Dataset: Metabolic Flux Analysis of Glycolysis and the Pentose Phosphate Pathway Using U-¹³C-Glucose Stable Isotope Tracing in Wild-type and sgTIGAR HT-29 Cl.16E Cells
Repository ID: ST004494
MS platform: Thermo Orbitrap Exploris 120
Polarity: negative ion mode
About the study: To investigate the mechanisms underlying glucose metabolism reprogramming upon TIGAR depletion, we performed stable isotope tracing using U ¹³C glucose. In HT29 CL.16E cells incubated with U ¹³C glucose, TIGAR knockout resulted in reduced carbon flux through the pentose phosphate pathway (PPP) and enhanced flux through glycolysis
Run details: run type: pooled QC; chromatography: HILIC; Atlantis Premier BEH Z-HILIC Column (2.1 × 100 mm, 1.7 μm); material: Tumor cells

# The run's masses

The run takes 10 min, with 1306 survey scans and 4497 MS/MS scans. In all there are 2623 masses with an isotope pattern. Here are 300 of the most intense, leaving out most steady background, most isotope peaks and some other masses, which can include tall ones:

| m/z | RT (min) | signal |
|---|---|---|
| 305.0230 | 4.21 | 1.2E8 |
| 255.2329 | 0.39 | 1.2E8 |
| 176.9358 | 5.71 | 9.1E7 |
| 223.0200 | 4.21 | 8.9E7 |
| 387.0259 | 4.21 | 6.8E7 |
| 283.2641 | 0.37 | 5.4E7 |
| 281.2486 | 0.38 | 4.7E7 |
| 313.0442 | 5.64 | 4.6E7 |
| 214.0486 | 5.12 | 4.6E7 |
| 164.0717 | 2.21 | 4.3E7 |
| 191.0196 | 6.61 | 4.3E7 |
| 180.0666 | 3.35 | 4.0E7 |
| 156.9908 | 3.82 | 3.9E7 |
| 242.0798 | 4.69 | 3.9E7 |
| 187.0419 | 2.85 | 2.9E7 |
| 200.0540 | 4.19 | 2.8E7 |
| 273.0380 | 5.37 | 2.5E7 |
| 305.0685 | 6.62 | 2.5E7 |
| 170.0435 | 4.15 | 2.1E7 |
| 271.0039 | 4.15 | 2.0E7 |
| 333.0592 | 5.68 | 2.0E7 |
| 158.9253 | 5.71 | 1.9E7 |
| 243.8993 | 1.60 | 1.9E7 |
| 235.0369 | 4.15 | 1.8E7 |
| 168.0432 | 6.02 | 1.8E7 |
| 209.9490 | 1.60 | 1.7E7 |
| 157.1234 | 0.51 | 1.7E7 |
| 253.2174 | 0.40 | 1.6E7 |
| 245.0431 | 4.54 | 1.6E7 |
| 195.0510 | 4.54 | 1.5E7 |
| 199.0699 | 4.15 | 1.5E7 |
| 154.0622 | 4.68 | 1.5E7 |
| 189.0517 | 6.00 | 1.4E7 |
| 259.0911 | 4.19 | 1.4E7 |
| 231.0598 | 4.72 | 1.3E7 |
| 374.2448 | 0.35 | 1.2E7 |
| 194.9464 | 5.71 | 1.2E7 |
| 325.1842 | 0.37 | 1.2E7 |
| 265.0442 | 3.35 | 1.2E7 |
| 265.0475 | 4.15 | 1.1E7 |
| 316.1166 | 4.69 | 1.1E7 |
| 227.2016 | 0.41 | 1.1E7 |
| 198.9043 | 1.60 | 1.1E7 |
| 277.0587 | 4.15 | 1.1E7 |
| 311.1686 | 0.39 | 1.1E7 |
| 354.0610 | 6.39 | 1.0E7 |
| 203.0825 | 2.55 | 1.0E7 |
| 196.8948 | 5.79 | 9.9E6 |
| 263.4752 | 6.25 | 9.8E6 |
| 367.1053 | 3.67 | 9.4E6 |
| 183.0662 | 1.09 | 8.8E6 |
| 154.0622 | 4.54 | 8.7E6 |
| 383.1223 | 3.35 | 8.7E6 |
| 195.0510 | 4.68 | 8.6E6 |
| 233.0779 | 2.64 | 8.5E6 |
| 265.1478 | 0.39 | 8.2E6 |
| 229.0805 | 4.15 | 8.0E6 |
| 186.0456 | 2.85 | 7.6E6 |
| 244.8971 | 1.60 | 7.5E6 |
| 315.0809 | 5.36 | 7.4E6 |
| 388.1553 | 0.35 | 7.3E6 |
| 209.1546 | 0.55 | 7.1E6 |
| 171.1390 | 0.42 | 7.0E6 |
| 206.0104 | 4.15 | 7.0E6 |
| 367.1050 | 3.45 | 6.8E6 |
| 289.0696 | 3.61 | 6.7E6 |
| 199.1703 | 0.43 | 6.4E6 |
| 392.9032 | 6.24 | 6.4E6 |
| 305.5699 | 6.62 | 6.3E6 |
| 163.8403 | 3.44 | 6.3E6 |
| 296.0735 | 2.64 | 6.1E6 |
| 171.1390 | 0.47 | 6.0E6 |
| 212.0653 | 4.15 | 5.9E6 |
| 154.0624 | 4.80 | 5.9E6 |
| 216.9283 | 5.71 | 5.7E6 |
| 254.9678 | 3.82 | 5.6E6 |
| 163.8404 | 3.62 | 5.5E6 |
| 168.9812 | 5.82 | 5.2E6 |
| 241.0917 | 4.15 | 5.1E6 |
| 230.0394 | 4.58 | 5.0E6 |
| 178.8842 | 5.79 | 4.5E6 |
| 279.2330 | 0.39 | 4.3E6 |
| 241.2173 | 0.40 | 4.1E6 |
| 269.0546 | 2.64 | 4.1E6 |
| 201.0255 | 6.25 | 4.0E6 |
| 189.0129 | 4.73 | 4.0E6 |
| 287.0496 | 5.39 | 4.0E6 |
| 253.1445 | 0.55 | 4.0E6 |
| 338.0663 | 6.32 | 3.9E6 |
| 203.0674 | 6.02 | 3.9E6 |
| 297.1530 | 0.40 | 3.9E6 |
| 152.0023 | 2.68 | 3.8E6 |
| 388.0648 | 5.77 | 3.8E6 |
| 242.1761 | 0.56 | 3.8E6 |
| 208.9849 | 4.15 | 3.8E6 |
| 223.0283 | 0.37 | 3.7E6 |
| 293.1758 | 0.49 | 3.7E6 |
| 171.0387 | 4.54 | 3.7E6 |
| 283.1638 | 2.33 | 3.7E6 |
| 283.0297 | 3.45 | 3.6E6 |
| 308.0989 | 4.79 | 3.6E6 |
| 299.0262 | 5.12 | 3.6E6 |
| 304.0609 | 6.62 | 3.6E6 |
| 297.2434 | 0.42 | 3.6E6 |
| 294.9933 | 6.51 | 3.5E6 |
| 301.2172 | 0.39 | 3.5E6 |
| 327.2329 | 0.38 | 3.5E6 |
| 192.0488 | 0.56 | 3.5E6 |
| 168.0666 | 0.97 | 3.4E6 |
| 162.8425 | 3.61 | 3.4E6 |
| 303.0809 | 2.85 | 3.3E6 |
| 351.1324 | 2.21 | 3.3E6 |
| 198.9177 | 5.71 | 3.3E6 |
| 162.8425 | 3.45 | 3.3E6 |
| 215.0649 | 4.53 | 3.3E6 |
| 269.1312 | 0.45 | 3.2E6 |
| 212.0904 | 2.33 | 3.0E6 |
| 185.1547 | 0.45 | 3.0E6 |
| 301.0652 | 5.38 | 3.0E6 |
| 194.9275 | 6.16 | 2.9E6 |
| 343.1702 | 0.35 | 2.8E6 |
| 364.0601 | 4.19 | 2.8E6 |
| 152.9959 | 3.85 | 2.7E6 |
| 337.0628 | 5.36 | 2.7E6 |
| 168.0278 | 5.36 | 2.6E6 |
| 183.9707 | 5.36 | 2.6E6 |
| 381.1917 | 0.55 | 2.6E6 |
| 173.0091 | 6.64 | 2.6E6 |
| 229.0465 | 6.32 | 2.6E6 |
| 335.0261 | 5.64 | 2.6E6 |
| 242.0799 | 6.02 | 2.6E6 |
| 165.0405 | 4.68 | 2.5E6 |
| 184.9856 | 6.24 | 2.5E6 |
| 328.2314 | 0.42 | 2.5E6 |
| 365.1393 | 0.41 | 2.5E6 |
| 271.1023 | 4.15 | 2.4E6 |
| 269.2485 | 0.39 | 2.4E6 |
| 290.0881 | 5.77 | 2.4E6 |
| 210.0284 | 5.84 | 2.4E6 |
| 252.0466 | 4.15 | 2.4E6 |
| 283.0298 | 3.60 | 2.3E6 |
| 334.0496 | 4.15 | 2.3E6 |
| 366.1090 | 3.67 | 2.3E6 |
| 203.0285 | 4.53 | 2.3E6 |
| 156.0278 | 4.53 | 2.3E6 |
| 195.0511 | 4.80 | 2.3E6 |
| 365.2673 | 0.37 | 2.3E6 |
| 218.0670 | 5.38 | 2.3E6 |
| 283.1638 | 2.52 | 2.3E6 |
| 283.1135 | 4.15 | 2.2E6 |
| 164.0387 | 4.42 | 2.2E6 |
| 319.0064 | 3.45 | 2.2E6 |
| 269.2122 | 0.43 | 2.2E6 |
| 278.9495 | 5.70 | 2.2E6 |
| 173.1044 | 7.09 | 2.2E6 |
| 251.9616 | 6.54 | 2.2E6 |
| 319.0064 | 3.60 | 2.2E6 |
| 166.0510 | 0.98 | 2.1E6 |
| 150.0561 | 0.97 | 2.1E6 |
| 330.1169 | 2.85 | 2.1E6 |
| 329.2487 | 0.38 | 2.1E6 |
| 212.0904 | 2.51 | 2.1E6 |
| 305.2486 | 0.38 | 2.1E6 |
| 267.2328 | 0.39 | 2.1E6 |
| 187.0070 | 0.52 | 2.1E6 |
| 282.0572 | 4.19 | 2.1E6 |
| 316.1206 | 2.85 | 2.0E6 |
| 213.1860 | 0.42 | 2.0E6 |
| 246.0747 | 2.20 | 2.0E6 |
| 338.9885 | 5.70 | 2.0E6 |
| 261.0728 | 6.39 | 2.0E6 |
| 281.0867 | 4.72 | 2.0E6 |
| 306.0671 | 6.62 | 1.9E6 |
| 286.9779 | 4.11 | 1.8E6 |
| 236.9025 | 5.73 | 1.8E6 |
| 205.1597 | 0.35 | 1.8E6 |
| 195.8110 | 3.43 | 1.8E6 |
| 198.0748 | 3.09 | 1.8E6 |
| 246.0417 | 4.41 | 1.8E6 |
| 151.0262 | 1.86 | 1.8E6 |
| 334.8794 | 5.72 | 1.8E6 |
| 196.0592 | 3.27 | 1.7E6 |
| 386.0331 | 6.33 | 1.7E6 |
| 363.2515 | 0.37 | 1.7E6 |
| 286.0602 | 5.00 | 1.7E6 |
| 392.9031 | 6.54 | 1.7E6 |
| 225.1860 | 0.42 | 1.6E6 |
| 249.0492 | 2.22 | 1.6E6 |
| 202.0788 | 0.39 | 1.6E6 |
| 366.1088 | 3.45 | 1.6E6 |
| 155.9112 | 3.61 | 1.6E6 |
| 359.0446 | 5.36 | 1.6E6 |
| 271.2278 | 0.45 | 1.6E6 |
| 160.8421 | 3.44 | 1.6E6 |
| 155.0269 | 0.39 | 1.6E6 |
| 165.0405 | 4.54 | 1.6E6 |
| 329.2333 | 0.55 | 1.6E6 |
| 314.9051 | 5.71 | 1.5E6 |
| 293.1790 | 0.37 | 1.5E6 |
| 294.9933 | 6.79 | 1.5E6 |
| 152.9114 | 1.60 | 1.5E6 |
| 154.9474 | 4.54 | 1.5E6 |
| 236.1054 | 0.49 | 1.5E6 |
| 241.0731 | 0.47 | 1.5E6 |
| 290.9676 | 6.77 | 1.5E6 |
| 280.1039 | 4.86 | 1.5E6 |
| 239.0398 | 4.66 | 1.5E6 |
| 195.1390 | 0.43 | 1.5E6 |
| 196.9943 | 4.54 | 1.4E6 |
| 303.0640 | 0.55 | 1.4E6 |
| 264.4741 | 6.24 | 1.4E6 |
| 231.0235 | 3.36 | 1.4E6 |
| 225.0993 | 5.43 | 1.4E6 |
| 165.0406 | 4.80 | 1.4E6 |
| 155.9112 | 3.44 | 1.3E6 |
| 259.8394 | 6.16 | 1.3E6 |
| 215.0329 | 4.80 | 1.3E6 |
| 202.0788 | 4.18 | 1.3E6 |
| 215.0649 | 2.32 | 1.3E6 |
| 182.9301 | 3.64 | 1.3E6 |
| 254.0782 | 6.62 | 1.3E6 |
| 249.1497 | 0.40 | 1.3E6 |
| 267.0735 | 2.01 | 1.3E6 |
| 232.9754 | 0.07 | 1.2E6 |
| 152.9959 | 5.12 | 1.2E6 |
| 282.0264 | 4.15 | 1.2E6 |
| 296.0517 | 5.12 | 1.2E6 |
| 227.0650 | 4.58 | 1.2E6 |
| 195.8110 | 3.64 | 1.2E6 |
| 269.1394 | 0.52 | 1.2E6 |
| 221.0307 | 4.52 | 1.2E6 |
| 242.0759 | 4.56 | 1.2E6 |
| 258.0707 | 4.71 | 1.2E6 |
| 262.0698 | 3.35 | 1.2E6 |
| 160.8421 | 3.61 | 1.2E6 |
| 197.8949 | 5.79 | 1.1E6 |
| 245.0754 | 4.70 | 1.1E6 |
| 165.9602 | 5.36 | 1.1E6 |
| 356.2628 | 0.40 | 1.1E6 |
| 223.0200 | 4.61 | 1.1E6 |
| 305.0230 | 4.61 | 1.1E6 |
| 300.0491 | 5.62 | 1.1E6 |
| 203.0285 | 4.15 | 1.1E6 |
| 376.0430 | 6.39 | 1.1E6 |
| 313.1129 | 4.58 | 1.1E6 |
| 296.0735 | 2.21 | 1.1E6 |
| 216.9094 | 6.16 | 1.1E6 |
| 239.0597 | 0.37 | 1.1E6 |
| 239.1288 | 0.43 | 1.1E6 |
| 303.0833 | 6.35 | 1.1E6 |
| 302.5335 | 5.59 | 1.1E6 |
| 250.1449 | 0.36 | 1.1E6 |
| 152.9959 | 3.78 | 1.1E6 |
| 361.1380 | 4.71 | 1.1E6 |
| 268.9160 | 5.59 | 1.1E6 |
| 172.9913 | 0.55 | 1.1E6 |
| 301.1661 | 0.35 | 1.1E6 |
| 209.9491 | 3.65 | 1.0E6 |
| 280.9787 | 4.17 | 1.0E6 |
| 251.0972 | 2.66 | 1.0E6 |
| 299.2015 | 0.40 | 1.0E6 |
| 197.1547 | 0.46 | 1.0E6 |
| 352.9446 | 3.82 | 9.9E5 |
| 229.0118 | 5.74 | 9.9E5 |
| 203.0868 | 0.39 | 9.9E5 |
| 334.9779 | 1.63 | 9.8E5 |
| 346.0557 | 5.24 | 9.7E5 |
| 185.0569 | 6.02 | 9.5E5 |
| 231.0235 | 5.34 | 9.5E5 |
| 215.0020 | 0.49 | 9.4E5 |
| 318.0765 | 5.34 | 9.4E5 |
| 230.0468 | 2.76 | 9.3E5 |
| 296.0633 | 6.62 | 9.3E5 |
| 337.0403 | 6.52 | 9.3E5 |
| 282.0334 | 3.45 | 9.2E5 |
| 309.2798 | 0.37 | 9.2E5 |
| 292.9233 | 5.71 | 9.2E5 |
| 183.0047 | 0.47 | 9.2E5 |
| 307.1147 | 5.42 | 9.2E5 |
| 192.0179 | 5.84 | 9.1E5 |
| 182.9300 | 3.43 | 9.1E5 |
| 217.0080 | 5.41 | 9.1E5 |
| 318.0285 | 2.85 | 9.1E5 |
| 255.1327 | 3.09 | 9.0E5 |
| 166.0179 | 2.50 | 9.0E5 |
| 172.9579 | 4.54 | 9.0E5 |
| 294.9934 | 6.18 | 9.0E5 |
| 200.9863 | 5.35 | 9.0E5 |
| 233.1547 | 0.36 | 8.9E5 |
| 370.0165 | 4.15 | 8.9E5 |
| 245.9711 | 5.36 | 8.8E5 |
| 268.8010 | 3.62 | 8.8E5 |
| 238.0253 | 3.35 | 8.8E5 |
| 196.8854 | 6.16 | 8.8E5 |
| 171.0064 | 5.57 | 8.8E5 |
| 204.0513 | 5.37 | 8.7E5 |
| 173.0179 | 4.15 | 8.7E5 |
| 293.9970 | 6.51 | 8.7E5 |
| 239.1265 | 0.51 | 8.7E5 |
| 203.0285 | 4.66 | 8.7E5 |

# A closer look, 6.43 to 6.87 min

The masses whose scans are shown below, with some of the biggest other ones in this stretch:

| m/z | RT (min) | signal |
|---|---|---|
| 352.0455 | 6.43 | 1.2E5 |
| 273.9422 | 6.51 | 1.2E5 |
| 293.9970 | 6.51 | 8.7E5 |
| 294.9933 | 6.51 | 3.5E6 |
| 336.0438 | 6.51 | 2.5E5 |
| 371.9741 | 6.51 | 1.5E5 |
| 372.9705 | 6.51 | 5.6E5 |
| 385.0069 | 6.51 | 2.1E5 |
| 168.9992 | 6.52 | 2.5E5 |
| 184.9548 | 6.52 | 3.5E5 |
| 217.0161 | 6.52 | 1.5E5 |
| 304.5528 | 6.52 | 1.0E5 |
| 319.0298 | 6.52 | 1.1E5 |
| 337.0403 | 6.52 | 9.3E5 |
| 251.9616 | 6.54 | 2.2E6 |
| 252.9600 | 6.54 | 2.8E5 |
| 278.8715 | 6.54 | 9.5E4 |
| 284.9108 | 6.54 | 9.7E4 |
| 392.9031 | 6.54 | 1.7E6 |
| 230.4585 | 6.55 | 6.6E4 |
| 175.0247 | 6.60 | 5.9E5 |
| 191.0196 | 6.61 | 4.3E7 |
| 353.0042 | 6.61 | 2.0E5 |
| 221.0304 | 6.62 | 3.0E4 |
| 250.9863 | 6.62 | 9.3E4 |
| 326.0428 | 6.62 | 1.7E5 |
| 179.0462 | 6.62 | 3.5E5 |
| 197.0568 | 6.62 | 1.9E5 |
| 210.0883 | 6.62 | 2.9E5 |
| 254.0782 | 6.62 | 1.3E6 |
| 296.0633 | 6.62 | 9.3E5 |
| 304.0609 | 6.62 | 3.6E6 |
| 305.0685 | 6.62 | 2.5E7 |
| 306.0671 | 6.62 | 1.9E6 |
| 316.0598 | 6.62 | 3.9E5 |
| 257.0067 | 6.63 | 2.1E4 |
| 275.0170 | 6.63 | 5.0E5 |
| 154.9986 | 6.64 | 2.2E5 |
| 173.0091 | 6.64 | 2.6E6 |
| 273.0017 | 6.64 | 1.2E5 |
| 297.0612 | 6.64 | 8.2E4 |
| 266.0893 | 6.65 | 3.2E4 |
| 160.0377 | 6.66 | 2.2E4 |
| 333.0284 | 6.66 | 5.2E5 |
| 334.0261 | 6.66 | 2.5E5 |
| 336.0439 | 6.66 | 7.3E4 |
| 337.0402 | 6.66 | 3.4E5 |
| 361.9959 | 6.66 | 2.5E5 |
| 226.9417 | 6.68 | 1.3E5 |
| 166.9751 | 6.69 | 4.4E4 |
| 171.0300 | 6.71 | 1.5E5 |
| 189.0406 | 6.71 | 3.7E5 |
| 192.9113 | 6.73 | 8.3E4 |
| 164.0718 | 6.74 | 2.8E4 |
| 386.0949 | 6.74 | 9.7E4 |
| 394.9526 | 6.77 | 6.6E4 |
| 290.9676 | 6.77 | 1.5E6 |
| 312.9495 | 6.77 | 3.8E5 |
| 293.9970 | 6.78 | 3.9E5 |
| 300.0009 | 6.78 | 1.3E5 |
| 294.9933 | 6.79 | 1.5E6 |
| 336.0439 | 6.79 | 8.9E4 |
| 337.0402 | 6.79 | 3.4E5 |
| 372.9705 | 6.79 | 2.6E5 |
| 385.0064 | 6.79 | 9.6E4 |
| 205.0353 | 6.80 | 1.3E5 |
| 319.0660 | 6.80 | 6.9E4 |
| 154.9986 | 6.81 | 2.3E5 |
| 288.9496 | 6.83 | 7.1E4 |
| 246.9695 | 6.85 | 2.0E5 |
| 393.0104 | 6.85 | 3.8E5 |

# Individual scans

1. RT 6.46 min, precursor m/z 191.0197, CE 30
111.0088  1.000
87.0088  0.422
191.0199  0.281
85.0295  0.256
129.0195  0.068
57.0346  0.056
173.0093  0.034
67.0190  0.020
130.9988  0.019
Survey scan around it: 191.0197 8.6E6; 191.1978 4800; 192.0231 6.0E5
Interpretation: Citric acid, C6H8O7, [M-H]-, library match (level 2). SMILES O=C(O)CC(O)(CC(=O)O)C(=O)O. Class: Organic acids and derivatives / Carboxylic acids and derivatives.
Peak assignments:
- 191.0199 = precursor
- 173.0093 = C6H5O6- (loss of H2O)
- 130.9988 = C4H3O5- (piece *C(O)(CC(=O)O)C(=O)O)
- 129.0195 = C5H5O4- (loss of CH2O3)
- 111.0088 = C5H3O3- (loss of CH4O4)
- 87.0088 = C3H3O3-
- 85.0295 = C4H5O2-
- 67.0190 = C4H3O-
- 57.0346 = C3H5O-

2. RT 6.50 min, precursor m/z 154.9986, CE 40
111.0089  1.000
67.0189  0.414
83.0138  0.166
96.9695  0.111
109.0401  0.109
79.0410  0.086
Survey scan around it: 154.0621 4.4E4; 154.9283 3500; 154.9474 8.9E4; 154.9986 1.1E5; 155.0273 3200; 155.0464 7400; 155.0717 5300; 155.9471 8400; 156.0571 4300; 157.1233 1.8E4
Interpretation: C6H3O5-; most likely C6H4O5 as [M-H]-. No structure assigned. Confidence 0.96.
Peak assignments:
- 111.0089 = C5H3O3- (loss of CO2)
- 83.0138 = C4H3O2- (loss of C2O3)
- 67.0189 = C4H3O- (loss of C2O4)
Chance of each structure for C6H4O5 [M-H]-:
- 2,5-Furandicarboxylic acid, O=C(O)c1ccc(C(=O)O)o1 0.27
- 2-hydroxy-6-oxopyran-4-carboxylic acid, O=C(O)c1cc(O)oc(=O)c1 0.21
- 2,6-dioxo-3H-pyran-3-carboxylic acid, O=C1C=CC(C(=O)O)C(=O)O1 0.07
- 2-(2,5-dioxofuran-3-yl)acetic acid, O=C(O)CC1=CC(=O)OC1=O 0.07
- other 0.38

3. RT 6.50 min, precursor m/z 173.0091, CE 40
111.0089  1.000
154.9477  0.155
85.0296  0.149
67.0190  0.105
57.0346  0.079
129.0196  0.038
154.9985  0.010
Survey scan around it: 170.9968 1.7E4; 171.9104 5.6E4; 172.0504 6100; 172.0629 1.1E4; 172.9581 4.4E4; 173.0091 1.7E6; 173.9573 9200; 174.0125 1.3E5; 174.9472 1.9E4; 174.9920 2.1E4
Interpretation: Appears at about the same time as scan 1, and together they fit one molecule, C6H8O7, as [M-H]- there and [M-H-H2O]- here. The ion is then C6H5O6-.
Peak assignments:
- 111.0089 = C5H3O3- (loss of CH2O3)
- 85.0296 = C4H5O2- (loss of C2O4)
- 67.0190 = C4H3O-
- 57.0346 = C3H5O-

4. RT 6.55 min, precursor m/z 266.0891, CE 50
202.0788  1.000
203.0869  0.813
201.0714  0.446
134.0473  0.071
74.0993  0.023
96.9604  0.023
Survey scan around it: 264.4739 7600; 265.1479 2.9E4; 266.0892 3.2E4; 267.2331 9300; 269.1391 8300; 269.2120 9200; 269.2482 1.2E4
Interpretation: Ion formula probably C10H12N5O4-. Much of the strong signal is not assigned to this ion.

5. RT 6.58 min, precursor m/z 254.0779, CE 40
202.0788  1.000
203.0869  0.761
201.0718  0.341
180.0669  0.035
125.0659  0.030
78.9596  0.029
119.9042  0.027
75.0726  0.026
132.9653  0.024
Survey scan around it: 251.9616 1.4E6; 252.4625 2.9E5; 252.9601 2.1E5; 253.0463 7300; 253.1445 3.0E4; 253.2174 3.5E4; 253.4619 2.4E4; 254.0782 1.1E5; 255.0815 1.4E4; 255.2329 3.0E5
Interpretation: Composition C10H12N3O5-; not identified further. Another ion of the same compound would help confirm this. Much of the strong signal is not assigned to this ion.

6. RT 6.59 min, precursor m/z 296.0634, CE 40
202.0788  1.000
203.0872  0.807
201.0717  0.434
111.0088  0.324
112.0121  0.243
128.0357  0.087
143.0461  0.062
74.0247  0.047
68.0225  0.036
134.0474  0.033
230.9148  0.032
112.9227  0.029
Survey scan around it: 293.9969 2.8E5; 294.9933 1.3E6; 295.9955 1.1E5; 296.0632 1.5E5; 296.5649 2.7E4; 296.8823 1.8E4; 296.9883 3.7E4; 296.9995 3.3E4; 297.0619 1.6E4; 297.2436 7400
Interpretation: Reads as multiply charged ion. Another ion of the same compound would help confirm this. Confidence 0.90.

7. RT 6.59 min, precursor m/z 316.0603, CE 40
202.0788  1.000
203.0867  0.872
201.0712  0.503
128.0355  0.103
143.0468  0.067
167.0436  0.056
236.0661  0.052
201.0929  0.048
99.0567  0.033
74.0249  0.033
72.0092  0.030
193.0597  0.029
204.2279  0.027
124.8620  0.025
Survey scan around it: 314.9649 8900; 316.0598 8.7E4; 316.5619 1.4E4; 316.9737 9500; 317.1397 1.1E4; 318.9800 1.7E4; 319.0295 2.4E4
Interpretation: Reads as multiply charged ion. Another ion of the same compound would help confirm this. Confidence 0.90.

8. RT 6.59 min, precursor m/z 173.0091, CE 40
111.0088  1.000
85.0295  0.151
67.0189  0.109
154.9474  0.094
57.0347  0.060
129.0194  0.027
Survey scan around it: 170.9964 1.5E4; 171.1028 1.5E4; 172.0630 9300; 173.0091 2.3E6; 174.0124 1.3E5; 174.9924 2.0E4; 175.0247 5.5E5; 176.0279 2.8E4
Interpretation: Comes out with scan 1, and together they fit one molecule, C6H8O7, as [M-H]- there and [M-H-H2O]- here. So this ion is probably C6H5O6-.
Peak assignments:
- 111.0088 = C5H3O3- (loss of CH2O3)
- 85.0295 = C4H5O2- (loss of C2O4)
- 67.0189 = C4H3O-
- 57.0347 = C3H5O-

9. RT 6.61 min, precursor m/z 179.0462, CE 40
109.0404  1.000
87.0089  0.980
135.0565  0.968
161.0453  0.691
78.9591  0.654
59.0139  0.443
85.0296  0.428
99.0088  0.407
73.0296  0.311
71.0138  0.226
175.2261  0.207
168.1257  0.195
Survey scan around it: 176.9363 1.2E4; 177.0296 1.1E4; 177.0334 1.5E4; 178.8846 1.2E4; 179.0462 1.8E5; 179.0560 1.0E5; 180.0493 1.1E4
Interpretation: Composition C8H7N2O3-; not identified further. Confidence 0.98.
Peak assignments:
- 135.0565 = C7H7N2O- (loss of CO2)
- 109.0404 = C5H5N2O- (loss of C3H2O2)
- 99.0088 = C4H3O3- (loss of C4H4N2)
- 87.0089 = C3H3O3- (loss of C5H4N2)
- 85.0296 = C4H5O2- (loss of C4H2N2O)
- 71.0138 = C3H3O2-
- 59.0139 = C2H3O2-

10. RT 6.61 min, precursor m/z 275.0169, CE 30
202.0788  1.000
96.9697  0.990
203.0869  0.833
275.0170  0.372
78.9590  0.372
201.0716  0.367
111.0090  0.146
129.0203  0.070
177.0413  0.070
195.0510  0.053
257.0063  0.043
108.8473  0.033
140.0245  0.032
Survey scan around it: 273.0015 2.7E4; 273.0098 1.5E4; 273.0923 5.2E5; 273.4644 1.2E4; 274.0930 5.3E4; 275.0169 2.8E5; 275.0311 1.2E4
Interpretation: Composition C6H12O10P-; not identified further. Much of the strong signal is not assigned to this ion.

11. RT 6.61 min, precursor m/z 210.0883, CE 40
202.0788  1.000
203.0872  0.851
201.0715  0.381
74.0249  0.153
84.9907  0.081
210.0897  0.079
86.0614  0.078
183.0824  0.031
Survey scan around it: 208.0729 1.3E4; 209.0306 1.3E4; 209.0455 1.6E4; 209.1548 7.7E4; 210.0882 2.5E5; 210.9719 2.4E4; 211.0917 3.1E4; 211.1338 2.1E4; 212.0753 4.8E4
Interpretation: Fragments with one fitting formula: 86.0614 C4H8NO-, 74.0249 C2H4NO2-. Commonly read as 74.0249 (glycinate), though other structures fit. No confident formula. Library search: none.

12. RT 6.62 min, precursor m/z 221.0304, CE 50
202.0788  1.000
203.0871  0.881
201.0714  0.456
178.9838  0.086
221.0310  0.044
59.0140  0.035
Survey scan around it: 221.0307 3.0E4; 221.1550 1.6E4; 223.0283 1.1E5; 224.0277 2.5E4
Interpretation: Composition C7H9O8-; not identified further. Another ion of the same compound would help confirm this. Much of the strong signal is not assigned to this ion.

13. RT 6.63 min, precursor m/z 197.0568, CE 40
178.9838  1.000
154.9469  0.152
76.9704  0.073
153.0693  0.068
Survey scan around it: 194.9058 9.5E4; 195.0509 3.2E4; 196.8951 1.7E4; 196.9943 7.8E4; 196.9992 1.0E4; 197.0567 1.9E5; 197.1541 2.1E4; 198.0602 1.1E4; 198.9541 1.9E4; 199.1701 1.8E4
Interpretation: Composition C8H9N2O4-; not identified further. Another ion of the same compound would help confirm this. Much of the strong signal is not assigned to this ion.

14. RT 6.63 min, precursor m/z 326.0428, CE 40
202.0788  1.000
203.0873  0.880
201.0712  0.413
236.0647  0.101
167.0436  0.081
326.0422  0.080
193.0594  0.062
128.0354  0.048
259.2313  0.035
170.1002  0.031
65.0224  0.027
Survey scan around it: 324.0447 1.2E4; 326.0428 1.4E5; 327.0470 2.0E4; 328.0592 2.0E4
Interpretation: Composition C10H13N3NaO6S-; not identified further. Another ion of the same compound would help confirm this. Much of the strong signal is not assigned to this ion.

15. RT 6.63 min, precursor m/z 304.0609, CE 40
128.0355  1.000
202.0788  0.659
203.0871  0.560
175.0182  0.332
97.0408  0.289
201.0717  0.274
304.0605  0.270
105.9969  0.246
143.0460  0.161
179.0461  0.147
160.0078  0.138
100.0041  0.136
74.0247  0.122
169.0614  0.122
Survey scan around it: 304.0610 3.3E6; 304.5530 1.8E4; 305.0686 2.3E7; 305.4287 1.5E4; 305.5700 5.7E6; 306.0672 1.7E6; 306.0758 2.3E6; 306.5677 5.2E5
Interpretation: C10H14N3O6S-; most likely C10H15N3O6S as [M-H]-. No structure assigned. Confidence 0.95. Likely class: Carboxylic acids and derivatives.
Peak assignments:
- 304.0605 = precursor
- 179.0461 = C8H7N2O3-
- 175.0182 = C5H7N2O3S-
- 169.0614 = C7H9N2O3-
- 160.0078 = C5H6NO3S-
- 143.0460 = C5H7N2O3-
- 128.0355 = C5H6NO3-
- 105.9969 = C2H4NO2S-
- 100.0041 = C3H2NO3-
- 97.0408 = C4H5N2O-
- 74.0247 = C2H4NO2-

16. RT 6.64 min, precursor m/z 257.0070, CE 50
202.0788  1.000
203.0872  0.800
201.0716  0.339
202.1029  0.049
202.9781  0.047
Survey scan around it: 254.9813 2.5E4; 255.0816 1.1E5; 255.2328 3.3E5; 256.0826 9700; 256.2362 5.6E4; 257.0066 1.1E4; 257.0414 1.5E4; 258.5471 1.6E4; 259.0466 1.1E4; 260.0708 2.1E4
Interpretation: Composition C6H10O9P-; not identified further. Another ion of the same compound would help confirm this. Much of the strong signal is not assigned to this ion. The spectrum may be mixed.

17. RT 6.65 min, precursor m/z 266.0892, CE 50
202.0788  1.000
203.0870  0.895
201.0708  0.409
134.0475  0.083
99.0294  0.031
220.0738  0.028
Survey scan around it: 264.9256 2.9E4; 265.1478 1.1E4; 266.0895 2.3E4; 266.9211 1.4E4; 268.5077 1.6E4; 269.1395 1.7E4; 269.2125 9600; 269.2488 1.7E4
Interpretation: Ion formula probably C10H12N5O4-. Much of the strong signal is not assigned to this ion.

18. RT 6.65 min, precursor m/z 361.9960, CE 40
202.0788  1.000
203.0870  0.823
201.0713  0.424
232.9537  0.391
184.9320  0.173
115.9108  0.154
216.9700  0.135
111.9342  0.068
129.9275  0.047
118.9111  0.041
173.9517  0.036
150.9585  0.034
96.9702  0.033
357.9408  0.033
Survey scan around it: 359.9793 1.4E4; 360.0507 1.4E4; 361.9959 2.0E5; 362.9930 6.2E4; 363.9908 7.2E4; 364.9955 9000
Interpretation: Reads as inorganic or metal-containing ion. Confidence 0.80.

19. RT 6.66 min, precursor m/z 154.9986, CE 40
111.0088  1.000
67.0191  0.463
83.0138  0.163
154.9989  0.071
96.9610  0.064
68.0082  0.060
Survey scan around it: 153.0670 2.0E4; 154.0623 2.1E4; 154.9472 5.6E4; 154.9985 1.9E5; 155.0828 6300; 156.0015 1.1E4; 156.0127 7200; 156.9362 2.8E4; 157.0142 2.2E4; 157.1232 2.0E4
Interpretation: C6H3O5-; most likely C6H4O5 as [M-H]-. No structure assigned. Confidence 0.98.
Peak assignments:
- 154.9989 = precursor
- 111.0088 = C5H3O3- (loss of CO2)
- 83.0138 = C4H3O2- (loss of C2O3)
- 67.0191 = C4H3O- (loss of C2O4)
Chance of each structure for C6H4O5 [M-H]-:
- 2,5-Furandicarboxylic acid, O=C(O)c1ccc(C(=O)O)o1 0.27
- 2-hydroxy-6-oxopyran-4-carboxylic acid, O=C(O)c1cc(O)oc(=O)c1 0.21
- 2,6-dioxo-3H-pyran-3-carboxylic acid, O=C1C=CC(C(=O)O)C(=O)O1 0.07
- 2-(2,5-dioxofuran-3-yl)acetic acid, O=C(O)CC1=CC(=O)OC1=O 0.07
- other 0.38

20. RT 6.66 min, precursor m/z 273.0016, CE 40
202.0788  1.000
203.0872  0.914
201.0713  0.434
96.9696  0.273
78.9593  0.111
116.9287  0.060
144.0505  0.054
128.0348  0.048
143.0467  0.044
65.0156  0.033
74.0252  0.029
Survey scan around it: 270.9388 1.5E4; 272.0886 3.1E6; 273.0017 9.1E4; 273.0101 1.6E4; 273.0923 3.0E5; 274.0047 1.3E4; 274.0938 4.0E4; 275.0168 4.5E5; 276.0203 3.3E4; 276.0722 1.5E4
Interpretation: C6H10O10P-; most likely C6H11O10P as [M-H]-. No structure assigned. Much of the strong signal is not assigned to this ion. The spectrum may be mixed.

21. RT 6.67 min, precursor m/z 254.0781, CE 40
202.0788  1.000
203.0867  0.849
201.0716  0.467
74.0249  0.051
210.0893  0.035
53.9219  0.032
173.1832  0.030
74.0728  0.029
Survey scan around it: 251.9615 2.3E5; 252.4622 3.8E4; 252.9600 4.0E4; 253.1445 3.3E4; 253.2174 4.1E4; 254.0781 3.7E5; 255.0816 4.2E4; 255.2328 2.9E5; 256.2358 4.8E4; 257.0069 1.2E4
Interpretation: Composition C10H12N3O5-; not identified further. Another ion of the same compound would help confirm this. Much of the strong signal is not assigned to this ion.

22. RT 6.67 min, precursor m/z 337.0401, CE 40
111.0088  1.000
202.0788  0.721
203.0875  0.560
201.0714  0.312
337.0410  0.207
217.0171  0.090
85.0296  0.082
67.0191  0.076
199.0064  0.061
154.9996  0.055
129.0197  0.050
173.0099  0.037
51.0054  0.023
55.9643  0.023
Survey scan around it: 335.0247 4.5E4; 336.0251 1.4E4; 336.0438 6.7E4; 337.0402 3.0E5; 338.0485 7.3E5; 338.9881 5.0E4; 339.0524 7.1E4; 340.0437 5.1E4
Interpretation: Fragments with one fitting formula: 111.0088 C5H3O3-, 85.0296 C4H5O2-, 67.0191 C4H3O-. No confident formula. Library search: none.

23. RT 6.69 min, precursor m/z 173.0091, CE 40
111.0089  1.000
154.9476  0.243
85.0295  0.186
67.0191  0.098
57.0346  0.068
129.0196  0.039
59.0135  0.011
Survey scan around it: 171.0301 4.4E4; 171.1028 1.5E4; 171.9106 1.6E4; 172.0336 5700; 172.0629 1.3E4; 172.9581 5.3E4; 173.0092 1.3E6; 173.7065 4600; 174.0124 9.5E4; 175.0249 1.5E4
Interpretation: This mass peaks at the same time as that of scan 1, and together they fit one molecule, C6H8O7, as [M-H]- there and [M-H-H2O]- here. So this ion is probably C6H5O6-.
Peak assignments:
- 111.0089 = C5H3O3- (loss of CH2O3)
- 85.0295 = C4H5O2- (loss of C2O4)
- 67.0191 = C4H3O-
- 57.0346 = C3H5O-

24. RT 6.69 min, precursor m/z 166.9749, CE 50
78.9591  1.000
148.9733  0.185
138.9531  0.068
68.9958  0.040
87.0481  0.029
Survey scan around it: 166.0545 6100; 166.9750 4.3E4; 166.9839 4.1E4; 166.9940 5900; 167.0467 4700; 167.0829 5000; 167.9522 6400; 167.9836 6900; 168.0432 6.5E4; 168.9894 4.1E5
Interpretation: C3H4O6P-; most likely C3H5O6P as [M-H]-. No structure assigned. This scan alone may not settle the call. Confidence 0.89. The spectrum may be mixed.
Peak assignments:
- 78.9591 = O3P- (loss of C3H4O3)
Chance of each structure for C3H5O6P [M-H]-:
- Phosphoenolpyruvate, C=C(OP(=O)(O)O)C(=O)O 0.27
- phosphono 2-oxopropanoate, CC(=O)C(=O)OP(=O)(O)O 0.05
- phosphono prop-2-eneperoxoate, C=CC(=O)OOP(=O)(O)O 0.03
- other 0.65

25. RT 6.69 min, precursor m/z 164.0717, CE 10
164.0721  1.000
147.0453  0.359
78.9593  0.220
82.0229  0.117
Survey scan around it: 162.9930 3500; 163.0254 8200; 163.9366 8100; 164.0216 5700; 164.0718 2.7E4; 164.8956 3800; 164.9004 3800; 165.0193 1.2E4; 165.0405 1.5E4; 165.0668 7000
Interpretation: C9H10NO2-; most likely C9H11NO2 as [M-H]-. No structure assigned. Confidence 0.90.
Peak assignments:
- 164.0721 = precursor
- 147.0453 = C9H7O2- (loss of NH3)

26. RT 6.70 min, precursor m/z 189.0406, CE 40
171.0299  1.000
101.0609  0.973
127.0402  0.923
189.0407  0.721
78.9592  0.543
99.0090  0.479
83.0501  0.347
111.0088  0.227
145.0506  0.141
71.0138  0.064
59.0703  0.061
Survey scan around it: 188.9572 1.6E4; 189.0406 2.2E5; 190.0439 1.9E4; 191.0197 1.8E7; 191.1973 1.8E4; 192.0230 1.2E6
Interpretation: C7H9O6-; most likely C7H10O6 as [M-H]-. No structure assigned. Confidence 0.99. Likely class: Carboxylic acids and derivatives.
Peak assignments:
- 189.0407 = precursor
- 171.0299 = C7H7O5- (loss of H2O)
- 145.0506 = C6H9O4- (loss of CO2)
- 127.0402 = C6H7O3- (loss of CH2O3)
- 111.0088 = C5H3O3- (loss of C2H6O3)
- 101.0609 = C5H9O2- (loss of C2O4)
- 99.0090 = C4H3O3- (loss of C3H6O3)
- 83.0501 = C5H7O-
- 71.0138 = C3H3O2-
Chance of each structure for C7H10O6 [M-H]-:
- 3-carboxyadipic acid, O=C(O)CCC(CC(=O)O)C(=O)O 0.48
- 3-(carboxymethyl)pentanedioic acid, O=C(O)CC(CC(=O)O)CC(=O)O 0.03
- other 0.49

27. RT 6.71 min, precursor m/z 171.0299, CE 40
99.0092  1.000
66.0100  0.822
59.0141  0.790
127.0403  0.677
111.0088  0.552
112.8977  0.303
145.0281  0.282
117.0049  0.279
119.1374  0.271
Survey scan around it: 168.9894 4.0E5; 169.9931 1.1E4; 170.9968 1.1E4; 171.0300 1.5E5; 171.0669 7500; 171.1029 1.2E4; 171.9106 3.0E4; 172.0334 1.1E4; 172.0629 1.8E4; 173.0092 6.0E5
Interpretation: Comes out with scan 26, whose fragments include this mass, so it may be a piece formed before the scan. From this scan alone: Composition C7H7O5-; not identified further. Confidence 0.93.
Peak assignments:
- 127.0403 = C6H7O3- (loss of CO2)
- 111.0088 = C5H3O3- (loss of C2H4O2)
- 99.0092 = C4H3O3- (loss of C3H4O2)
- 59.0141 = C2H3O2-

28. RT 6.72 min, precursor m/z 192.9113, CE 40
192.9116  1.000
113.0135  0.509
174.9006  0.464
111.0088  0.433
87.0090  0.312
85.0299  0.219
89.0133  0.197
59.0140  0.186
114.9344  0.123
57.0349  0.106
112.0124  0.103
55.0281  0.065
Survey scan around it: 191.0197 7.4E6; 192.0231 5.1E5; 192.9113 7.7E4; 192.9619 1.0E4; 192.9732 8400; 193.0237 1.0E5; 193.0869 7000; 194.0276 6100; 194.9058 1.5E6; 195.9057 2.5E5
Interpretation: Mass differences fit H2O to 174.9006. No confident formula. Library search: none. The spectrum may be mixed.

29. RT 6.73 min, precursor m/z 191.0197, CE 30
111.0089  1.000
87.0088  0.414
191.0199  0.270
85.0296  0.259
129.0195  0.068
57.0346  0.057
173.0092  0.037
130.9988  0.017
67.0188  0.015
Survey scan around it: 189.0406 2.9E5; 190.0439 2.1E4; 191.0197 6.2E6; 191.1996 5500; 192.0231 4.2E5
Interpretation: [M-H]-, C6H8O7, O=C(O)CC(O)(CC(=O)O)C(=O)O, Citric acid [level 2] Isomers are not excluded. Belongs to Organic acids and derivatives > Carboxylic acids and derivatives.
Peak assignments:
- 191.0199 = precursor
- 173.0092 = C6H5O6- (loss of H2O)
- 130.9988 = C4H3O5- (piece *C(O)(CC(=O)O)C(=O)O)
- 129.0195 = C5H5O4- (loss of CH2O3)
- 111.0089 = C5H3O3- (loss of CH4O4)
- 87.0088 = C3H3O3-
- 85.0296 = C4H5O2-
- 67.0188 = C4H3O-
- 57.0346 = C3H5O-

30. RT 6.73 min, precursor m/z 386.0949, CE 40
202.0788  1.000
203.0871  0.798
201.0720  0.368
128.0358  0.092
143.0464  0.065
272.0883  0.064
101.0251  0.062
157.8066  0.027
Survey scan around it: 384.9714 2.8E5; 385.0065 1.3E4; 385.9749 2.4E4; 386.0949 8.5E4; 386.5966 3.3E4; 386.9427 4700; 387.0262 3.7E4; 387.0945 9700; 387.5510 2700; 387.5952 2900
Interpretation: Fragments with one fitting formula: 143.0464 C5H7N2O3-, 128.0358 C5H6NO3-. No confident formula. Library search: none.

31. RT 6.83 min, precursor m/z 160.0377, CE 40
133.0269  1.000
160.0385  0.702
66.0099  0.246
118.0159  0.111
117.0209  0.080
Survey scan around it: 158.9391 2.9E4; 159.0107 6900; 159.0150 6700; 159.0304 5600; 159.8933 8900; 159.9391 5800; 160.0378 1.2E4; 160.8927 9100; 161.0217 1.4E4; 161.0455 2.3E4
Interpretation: C5H2N7-; most likely C5H3N7 as [M-H]-. No structure assigned. Confidence 0.99.
Chance of each structure for C5H3N7 [M-H]-:
- N#CNc1nc(N)nc(C#N)n1 (in silico) 0.13
- [4-(cyanoamino)-1,3,5-triazin-2-yl]cyanamide, N#CNc1ncnc(NC#N)n1 0.06
- N#Cc1nnc2ncnn2c1N 0.04
- N#Cc1nc(-n2cnnc2)n[nH]1 (in silico) 0.03
- other 0.74

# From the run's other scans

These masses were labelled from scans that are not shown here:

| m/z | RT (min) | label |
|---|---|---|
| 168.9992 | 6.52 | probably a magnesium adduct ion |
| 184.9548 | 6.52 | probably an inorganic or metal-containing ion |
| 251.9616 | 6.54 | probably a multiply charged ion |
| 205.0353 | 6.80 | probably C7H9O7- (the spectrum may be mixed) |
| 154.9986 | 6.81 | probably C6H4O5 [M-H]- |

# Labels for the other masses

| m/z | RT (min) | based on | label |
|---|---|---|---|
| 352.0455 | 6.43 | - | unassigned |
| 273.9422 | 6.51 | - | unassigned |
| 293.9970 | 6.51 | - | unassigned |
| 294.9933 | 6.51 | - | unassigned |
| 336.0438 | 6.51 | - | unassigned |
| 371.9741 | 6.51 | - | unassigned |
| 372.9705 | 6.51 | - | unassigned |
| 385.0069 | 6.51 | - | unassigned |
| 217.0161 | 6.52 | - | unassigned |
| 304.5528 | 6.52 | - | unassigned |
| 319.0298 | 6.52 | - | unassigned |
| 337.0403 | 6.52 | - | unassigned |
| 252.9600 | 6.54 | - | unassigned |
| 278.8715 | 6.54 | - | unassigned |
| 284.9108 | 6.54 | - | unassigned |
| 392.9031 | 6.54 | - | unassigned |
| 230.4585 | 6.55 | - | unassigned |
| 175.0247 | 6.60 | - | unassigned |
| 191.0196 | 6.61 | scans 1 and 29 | putatively Citric acid, C6H8O7 [M-H]- |
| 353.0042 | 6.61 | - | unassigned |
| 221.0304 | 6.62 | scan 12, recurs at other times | probably C7H9O8- (the spectrum may be mixed) (perhaps background, or a peak's tail) |
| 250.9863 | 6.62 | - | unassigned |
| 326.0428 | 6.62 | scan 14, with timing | probably [M+Na-2H]- of the molecule that gives 304.0609 (C10H15N3O6S) |
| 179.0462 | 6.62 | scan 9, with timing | C8H7N2O3-, probably an in-source fragment of the molecule that gives 304.0609 (C10H15N3O6S) |
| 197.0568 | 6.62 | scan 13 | probably C8H9N2O4- (the spectrum may be mixed) |
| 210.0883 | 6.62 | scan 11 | unassigned |
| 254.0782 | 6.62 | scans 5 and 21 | probably C10H12N3O5- (the spectrum may be mixed) |
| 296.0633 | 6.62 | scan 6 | probably a multiply charged ion |
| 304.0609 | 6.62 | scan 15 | probably C10H15N3O6S [M-H]- |
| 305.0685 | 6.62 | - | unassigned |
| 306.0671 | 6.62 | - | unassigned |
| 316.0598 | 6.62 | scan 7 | probably a multiply charged ion |
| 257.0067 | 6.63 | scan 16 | probably C6H10O9P- (the spectrum may be mixed) |
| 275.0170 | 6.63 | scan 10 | probably C6H12O10P- (the spectrum may be mixed) |
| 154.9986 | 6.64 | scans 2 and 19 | probably C6H4O5 [M-H]- |
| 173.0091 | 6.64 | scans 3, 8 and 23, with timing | probably [M-H-H2O]- of the molecule that gives 191.0196 (putatively Citric acid) |
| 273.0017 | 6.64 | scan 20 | probably C6H11O10P [M-H]- (the spectrum may be mixed) |
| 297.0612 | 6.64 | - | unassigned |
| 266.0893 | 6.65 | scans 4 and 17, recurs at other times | tentatively C10H12N5O4- (the spectrum may be mixed) (perhaps background, or a peak's tail) |
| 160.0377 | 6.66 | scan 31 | probably C5H3N7 [M-H]- |
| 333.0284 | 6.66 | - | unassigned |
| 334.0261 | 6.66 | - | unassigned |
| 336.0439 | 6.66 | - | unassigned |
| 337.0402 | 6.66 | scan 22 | unassigned |
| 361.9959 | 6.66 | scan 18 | probably an inorganic or metal-containing ion |
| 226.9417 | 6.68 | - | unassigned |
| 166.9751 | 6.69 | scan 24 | probably C3H5O6P [M-H]- (the spectrum may be mixed) |
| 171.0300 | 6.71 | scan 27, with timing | C7H7O5-, probably an in-source fragment of the molecule that gives 189.0406 (C7H10O6) |
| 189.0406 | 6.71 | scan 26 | probably C7H10O6 [M-H]- |
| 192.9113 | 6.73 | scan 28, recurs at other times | unassigned (perhaps background, or a peak's tail) |
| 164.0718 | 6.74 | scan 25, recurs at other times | probably C9H11NO2 [M-H]- (perhaps background, or a peak's tail) |
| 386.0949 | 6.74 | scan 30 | unassigned |
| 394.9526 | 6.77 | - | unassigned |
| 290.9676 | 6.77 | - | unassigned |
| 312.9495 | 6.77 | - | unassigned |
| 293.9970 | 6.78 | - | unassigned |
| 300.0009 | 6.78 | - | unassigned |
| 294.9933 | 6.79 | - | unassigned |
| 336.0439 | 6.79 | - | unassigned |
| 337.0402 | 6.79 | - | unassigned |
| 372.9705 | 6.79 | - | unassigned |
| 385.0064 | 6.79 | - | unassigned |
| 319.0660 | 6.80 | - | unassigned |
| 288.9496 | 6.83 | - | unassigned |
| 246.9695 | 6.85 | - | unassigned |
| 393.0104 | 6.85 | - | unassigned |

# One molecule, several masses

- At 6.61 min, 2 masses probably come from one molecule, putatively Citric acid (C6H8O7): 191.0196 [M-H]- and 173.0091 [M-H-H2O]-.
- At 6.62 min, 3 masses probably come from one molecule, C10H15N3O6S: 304.0609 [M-H]-, 326.0428 [M+Na-2H]- and 179.0462 fragment.
- At 6.71 min, 2 masses probably come from one molecule, C7H10O6: 189.0406 [M-H]- and 171.0300 fragment.